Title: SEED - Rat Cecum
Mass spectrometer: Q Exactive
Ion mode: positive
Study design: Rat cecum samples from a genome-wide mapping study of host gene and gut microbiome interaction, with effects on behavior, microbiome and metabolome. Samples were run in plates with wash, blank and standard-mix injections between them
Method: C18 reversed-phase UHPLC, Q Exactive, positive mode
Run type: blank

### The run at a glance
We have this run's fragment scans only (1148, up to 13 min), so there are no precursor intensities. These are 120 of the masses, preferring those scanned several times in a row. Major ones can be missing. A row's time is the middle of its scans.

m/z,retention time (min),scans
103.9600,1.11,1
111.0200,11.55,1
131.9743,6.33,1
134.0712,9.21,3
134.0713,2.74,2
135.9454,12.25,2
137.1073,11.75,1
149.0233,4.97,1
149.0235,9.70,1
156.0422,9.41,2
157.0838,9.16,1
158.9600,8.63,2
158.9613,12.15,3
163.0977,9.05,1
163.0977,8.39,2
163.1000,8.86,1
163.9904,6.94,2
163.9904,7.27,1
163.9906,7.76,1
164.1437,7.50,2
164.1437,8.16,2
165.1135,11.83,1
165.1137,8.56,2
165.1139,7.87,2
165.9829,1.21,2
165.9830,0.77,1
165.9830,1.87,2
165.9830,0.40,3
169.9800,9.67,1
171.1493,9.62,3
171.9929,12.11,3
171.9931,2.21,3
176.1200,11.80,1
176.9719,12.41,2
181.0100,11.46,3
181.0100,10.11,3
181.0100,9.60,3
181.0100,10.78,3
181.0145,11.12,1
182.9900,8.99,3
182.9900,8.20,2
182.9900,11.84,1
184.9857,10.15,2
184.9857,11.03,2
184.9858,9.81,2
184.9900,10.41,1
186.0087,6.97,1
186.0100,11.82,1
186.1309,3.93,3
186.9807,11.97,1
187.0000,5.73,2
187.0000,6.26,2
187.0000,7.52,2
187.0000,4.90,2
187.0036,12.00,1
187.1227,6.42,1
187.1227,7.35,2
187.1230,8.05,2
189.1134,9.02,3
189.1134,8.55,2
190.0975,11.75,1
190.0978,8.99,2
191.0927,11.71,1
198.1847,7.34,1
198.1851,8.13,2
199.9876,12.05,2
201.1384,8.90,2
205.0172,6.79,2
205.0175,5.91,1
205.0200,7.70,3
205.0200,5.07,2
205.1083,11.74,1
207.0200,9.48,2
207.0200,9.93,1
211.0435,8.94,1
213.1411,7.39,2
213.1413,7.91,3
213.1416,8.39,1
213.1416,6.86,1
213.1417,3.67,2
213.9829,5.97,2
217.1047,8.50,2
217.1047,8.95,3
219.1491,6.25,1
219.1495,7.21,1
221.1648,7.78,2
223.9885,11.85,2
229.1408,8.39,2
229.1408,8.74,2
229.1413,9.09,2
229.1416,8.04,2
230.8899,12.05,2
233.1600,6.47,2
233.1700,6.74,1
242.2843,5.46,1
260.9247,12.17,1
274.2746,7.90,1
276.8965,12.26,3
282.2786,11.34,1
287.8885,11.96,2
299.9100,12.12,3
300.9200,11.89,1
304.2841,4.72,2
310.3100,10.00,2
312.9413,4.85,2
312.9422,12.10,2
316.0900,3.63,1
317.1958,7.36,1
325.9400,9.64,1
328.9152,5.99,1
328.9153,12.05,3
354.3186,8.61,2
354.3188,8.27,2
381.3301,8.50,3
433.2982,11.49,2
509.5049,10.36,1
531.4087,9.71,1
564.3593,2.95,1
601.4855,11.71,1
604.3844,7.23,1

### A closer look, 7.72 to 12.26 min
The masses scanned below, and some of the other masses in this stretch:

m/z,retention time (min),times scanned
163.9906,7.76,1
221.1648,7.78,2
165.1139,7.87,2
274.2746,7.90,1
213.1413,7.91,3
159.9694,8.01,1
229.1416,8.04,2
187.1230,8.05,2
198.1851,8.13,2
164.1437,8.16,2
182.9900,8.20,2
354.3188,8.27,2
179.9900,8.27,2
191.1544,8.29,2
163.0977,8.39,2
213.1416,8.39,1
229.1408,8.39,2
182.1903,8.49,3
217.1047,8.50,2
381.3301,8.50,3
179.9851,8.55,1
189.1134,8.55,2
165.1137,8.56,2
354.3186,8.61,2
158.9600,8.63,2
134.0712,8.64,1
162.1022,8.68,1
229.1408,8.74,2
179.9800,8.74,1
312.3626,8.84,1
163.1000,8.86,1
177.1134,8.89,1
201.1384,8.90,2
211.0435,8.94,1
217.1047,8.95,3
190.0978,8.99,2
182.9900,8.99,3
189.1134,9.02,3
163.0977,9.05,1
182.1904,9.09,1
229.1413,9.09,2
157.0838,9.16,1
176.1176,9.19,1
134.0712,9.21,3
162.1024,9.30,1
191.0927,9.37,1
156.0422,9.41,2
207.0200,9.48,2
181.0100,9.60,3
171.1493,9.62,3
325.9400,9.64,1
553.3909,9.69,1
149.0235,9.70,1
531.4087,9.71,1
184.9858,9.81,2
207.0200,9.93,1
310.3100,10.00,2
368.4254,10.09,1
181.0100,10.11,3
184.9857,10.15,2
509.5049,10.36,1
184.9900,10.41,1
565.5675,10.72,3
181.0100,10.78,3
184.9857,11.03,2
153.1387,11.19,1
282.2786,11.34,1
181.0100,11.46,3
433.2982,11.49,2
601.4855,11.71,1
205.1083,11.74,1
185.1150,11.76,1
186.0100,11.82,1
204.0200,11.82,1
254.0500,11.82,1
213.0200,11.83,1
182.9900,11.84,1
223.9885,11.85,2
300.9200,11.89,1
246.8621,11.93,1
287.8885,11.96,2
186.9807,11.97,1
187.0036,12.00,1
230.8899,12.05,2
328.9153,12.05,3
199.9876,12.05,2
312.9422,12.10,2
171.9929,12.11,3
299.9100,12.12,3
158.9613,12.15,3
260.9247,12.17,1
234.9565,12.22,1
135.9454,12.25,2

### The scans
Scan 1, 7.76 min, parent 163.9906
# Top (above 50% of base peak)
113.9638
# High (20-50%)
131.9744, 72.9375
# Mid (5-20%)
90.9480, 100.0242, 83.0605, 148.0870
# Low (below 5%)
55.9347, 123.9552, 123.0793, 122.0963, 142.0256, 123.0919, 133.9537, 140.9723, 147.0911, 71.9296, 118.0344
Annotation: Reads as inorganic or metal-containing ion.

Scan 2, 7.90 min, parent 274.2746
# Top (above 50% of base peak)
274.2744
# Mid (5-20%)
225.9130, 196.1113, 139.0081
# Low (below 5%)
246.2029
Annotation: Tentative composition C16H36NO2+.

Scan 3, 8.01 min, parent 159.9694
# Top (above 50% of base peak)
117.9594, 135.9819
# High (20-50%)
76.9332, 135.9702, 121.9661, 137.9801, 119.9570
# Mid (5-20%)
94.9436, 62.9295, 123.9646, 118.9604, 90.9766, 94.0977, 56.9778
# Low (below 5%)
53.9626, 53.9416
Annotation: Reads as inorganic or metal-containing ion.

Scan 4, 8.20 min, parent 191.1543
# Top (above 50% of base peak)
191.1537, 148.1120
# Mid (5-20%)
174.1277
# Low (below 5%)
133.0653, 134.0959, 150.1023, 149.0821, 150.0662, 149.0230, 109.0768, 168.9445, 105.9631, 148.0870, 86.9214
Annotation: Likely formula C12H18N2 ([M+H]+, ion C12H19N2+). This scan alone may not settle the call.
Peaks:
  191.1537: C12H19N2+ precursor
  174.1277: C12H16N+
  148.1120: C10H14N+
  134.0959: C9H12N+

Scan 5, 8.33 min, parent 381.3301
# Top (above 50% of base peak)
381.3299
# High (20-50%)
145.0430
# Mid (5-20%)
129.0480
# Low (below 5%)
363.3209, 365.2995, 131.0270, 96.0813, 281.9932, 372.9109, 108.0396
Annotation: Mass differences fit H2O to 363.3209.

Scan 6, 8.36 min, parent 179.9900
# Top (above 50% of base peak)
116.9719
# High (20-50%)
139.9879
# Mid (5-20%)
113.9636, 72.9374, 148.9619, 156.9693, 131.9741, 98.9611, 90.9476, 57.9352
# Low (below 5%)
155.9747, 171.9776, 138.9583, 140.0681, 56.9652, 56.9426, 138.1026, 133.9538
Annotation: Reads as inorganic or metal-containing ion.

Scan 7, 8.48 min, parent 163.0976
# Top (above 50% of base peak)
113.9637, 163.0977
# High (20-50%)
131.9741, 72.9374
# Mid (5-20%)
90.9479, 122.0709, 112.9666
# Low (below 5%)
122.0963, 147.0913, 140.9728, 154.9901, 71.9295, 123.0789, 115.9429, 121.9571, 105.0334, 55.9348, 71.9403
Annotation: Tentative composition C8H11N4+. The call may need more than this one scan. Much of the strong signal is not assigned to this ion.

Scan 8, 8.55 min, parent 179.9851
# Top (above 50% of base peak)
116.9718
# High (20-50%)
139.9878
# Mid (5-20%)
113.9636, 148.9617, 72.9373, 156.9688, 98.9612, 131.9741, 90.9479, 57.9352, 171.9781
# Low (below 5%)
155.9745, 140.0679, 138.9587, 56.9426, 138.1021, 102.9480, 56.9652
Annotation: Probably not a sample metabolite as such: iron adduct ion, FeC5H6N3O+.

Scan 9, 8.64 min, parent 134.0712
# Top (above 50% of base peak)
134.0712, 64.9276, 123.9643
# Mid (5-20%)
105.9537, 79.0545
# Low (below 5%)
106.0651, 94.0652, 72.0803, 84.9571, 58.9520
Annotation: The ion is C7H8N3+. Much of the strong signal is not assigned to this ion.

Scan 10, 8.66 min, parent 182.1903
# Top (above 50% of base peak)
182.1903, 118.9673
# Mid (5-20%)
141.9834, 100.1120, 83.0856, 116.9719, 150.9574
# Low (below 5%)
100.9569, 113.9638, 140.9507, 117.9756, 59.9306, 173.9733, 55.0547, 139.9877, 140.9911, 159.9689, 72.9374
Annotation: The ion is C12H24N+.

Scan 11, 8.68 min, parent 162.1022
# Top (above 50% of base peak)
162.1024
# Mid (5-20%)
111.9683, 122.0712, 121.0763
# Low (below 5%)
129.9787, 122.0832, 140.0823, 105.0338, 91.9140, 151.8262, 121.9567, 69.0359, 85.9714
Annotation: Tentative composition C9H12N3+. The call may need more than this one scan.

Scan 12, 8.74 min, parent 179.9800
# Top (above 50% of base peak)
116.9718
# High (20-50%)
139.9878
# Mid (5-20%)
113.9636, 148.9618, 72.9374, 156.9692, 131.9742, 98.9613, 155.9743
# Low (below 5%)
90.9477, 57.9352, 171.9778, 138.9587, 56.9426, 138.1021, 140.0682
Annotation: Reads as inorganic or metal-containing ion.

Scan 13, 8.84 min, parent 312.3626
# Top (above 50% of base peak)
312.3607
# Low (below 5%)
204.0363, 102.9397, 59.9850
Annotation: Tentative composition C21H46N+. This scan alone may not settle the call.

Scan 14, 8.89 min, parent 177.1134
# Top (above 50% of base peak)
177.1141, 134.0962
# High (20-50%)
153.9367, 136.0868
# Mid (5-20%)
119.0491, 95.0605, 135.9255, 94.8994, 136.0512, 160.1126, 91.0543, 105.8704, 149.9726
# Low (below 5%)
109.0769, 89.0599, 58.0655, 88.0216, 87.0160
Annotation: Tentative composition C9H13N4+.

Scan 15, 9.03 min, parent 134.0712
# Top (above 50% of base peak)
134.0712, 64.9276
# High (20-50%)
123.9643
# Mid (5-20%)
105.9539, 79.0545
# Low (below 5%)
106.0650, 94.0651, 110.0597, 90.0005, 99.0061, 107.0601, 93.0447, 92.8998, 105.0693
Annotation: The ion is C7H8N3+. Much of the strong signal is not assigned to this ion.

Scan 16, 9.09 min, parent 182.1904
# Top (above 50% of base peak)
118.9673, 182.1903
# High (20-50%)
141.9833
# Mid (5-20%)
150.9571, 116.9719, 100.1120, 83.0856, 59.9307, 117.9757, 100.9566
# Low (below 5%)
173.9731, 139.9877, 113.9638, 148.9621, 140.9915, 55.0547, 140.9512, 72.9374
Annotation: The ion is C12H24N+. Much of the strong signal is not assigned to this ion.

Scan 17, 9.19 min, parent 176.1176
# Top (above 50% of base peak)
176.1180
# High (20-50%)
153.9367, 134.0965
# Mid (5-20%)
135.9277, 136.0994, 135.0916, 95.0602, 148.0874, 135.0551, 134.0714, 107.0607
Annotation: Tentative composition C10H14N3+. This scan alone may not settle the call.
Peaks:
  176.1180: C10H14N3+ precursor
  148.0874: C8H10N3+
  136.0994: C8H12N2+•
  135.0916: C8H11N2+
  134.0965: C9H12N+
  134.0714: C7H8N3+
  107.0607: C6H7N2+
  95.0602: C5H7N2+

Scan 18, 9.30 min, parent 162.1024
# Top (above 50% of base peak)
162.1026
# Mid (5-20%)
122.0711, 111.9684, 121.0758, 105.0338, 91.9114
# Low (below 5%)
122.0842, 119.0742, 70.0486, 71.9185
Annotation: Tentative composition C9H12N3+.

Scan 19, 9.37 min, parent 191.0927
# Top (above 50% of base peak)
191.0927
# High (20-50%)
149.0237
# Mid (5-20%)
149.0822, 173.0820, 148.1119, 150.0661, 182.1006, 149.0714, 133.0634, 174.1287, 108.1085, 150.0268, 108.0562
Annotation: The ion is C9H11N4O+. This scan alone may not settle the call.

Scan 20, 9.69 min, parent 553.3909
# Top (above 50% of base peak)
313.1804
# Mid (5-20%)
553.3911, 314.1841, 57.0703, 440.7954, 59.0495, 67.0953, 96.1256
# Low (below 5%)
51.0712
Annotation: Likely CCCCCCCCCCCCOC(=O)CCSCCC(=O)OCCCCCCC(O)CCCCC or a close isomer (C30H58O5S, [M+Na]+). Likely class: Carboxylic acids and derivatives. This ion alone may not settle the call.
Peaks:
  553.3911: C30H58NaO5S+ precursor
  313.1804: C15H30NaO3S+
  59.0495: C3H7O+
  57.0703: C4H9+

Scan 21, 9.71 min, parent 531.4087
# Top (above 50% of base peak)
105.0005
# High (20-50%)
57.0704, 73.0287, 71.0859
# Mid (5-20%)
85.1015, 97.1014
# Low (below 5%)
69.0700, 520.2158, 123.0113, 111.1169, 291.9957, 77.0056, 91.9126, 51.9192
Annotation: Appears at about the same time as scan 20, and the two masses fit one molecule, C30H58O5S, as [M+Na]+ there and [M+H]+ here. Likely CCCCCCCCCCCCOC(=O)CCSCCC(=O)OCCCCCCC(O)CCCCC or a close isomer (C30H58O5S, [M+H]+). Likely class: Carboxylic acids and derivatives.
Peaks:
  123.0113: C3H7O3S+
  105.0005: C3H5O2S+
  97.1014: C7H13+
  85.1015: C6H13+
  73.0287: C3H5O2+
  71.0859: C5H11+
  69.0700: C5H9+
  57.0704: C4H9+

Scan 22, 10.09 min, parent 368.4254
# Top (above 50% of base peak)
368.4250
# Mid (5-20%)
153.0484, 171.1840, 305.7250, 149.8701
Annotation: Tentative composition C25H54N+.

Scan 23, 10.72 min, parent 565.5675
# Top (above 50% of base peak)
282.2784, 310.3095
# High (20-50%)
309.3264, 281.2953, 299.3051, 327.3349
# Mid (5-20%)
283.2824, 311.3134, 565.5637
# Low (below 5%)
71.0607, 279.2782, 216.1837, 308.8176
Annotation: Likely N-[2-(hexadecanoylamino)ethyl]octadecanamide, CCCCCCCCCCCCCCCCCC(=O)NCCNC(=O)CCCCCCCCCCCCCCC or a close isomer (C36H72N2O2, [M+H]+). Likely class: Fatty Acyls.
Peaks:
  565.5637: C36H73N2O2+ precursor
  310.3095: C20H40NO+
  309.3264: C20H41N2+
  299.3051: C18H39N2O+
  282.2784: C18H36NO+
  281.2953: C18H37N2+

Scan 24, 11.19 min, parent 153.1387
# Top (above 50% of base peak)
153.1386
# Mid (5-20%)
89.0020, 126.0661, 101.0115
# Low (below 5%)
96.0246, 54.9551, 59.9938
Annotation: Tentative composition C9H17N2+. This ion alone may not settle the call.

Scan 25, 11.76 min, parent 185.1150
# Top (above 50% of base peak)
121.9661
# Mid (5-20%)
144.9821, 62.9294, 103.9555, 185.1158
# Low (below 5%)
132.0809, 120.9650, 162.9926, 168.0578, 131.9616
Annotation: Reads as inorganic or metal-containing ion.

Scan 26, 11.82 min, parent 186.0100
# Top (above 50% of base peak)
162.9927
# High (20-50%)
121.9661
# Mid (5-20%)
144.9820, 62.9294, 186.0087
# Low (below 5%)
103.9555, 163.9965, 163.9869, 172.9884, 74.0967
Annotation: Reads as inorganic or metal-containing ion.

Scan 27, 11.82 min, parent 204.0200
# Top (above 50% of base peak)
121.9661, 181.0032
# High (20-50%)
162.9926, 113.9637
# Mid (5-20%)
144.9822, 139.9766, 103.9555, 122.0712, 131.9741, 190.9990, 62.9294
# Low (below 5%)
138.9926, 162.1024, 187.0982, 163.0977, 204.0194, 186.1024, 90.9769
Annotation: Reads as metal adduct ion.

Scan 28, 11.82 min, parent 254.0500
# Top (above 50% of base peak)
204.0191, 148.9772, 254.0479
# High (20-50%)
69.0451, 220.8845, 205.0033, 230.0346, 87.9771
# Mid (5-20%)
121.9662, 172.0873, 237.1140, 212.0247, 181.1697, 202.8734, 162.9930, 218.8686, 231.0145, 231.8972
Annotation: No confident match or formula.

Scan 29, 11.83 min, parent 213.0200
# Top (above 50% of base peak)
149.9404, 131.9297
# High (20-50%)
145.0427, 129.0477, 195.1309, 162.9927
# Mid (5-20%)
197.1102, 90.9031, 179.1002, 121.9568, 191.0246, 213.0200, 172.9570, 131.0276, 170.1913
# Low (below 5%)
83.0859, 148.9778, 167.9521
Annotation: Probably not a sample metabolite as such: iron adduct ion, FeC6H11N3O2+.

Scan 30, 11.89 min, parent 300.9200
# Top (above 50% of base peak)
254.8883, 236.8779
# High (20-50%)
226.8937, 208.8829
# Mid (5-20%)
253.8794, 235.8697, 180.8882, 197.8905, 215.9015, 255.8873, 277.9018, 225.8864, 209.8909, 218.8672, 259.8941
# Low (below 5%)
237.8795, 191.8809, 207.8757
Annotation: Reads as inorganic or metal-containing ion.

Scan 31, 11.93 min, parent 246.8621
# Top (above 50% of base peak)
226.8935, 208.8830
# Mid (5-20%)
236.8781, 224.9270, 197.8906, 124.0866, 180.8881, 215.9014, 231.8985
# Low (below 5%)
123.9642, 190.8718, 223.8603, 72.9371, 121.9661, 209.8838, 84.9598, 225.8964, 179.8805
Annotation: Reads as inorganic or metal-containing ion.

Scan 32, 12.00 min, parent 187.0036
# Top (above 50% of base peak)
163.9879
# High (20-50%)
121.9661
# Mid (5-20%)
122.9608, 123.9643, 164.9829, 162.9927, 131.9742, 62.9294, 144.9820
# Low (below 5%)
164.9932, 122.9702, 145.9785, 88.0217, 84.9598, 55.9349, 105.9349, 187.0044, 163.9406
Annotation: Reads as inorganic or metal-containing ion.

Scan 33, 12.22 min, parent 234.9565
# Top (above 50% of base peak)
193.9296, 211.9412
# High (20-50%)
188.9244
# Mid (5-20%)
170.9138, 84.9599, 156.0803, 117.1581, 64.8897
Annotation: Reads as inorganic or metal-containing ion.

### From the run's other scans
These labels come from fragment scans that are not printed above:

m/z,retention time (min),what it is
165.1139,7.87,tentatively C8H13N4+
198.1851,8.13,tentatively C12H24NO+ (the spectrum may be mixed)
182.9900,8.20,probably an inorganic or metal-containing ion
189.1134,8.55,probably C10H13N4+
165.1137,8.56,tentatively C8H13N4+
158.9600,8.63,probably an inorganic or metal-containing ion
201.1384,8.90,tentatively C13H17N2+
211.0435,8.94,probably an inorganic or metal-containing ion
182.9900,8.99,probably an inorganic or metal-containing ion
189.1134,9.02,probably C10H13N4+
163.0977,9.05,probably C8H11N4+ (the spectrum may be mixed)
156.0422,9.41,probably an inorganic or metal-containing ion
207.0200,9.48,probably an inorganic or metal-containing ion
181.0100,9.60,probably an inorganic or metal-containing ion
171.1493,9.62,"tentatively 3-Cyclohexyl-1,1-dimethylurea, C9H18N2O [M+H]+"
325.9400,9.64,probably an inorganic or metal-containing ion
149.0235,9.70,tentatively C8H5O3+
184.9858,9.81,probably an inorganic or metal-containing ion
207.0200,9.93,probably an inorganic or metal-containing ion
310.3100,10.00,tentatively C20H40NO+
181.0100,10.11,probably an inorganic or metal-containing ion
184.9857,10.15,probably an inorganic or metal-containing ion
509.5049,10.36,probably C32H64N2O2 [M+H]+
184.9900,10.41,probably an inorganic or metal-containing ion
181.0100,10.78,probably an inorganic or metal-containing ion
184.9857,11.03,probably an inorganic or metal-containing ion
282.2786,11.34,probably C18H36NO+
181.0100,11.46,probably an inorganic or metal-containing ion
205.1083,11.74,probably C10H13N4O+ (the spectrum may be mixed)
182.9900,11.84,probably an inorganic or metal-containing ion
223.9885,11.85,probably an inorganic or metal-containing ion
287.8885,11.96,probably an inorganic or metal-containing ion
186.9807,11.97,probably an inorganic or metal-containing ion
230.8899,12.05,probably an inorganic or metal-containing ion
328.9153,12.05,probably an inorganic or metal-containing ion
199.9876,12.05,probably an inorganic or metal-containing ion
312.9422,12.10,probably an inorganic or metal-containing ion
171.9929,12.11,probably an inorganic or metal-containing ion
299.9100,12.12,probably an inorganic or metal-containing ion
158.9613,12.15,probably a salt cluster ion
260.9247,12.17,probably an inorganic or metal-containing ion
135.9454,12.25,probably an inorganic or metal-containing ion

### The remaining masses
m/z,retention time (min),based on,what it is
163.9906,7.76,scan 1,probably an inorganic or metal-containing ion
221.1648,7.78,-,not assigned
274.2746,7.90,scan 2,tentatively C16H36NO2+
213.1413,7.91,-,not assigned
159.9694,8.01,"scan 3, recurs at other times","probably an inorganic or metal-containing ion (perhaps background, or a peak's tail)"
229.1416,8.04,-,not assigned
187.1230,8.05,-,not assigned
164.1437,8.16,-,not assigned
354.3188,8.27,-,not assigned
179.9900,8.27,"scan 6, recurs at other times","probably an inorganic or metal-containing ion (perhaps background, or a peak's tail)"
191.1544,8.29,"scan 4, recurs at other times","probably C12H18N2 [M+H]+ (perhaps background, or a peak's tail)"
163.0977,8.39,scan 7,tentatively C8H11N4+ (the spectrum may be mixed)
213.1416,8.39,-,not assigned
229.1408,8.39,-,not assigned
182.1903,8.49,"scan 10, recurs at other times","probably C12H24N+ (perhaps background, or a peak's tail)"
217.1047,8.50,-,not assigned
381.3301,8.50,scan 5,not assigned
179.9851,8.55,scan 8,probably an iron adduct ion
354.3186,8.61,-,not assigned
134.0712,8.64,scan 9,probably C7H8N3+ (the spectrum may be mixed)
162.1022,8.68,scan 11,tentatively C9H12N3+
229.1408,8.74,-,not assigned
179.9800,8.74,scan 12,probably an inorganic or metal-containing ion
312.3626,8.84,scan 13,tentatively C21H46N+
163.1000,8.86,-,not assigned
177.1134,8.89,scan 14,tentatively C9H13N4+
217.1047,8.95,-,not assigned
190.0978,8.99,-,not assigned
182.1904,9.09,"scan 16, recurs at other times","probably C12H24N+ (the spectrum may be mixed) (perhaps background, or a peak's tail)"
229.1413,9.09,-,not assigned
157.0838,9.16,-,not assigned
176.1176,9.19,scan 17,tentatively C10H14N3+
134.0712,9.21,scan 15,probably C7H8N3+ (the spectrum may be mixed)
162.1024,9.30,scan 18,tentatively C9H12N3+
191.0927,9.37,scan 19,probably C9H11N4O+
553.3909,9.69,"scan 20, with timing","probably [M+Na]+ of the molecule that gives 531.4087 (likely CCCCCCCCCCCCOC(=O)CCSCCC(=O)OCCCCCCC(O)CCCCC or an isomer), usually a lab contaminant"
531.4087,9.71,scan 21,"likely CCCCCCCCCCCCOC(=O)CCSCCC(=O)OCCCCCCC(O)CCCCC or an isomer, C30H58O5S [M+H]+, usually a lab contaminant"
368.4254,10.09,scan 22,tentatively C25H54N+
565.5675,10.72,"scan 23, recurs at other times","likely N-[2-(hexadecanoylamino)ethyl]octadecanamide or an isomer, C36H72N2O2 [M+H]+, usually a lab contaminant (perhaps background, or a peak's tail)"
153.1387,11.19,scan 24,tentatively C9H17N2+
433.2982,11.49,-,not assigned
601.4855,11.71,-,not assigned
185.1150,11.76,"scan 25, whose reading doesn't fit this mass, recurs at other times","not assigned (perhaps background, or a peak's tail)"
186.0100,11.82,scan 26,probably an inorganic or metal-containing ion
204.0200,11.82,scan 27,probably a metal adduct ion
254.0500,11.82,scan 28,not assigned
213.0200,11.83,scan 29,probably an iron adduct ion
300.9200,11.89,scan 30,probably an inorganic or metal-containing ion
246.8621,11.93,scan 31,probably an inorganic or metal-containing ion
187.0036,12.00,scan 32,probably an inorganic or metal-containing ion
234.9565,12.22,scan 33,probably an inorganic or metal-containing ion

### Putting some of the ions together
- At 9.71 min, 2 masses probably come from one molecule, likely CCCCCCCCCCCCOC(=O)CCSCCC(=O)OCCCCCCC(O)CCCCC or an isomer (C30H58O5S), usually a lab contaminant: 531.4087 [M+H]+ and 553.3909 [M+Na]+.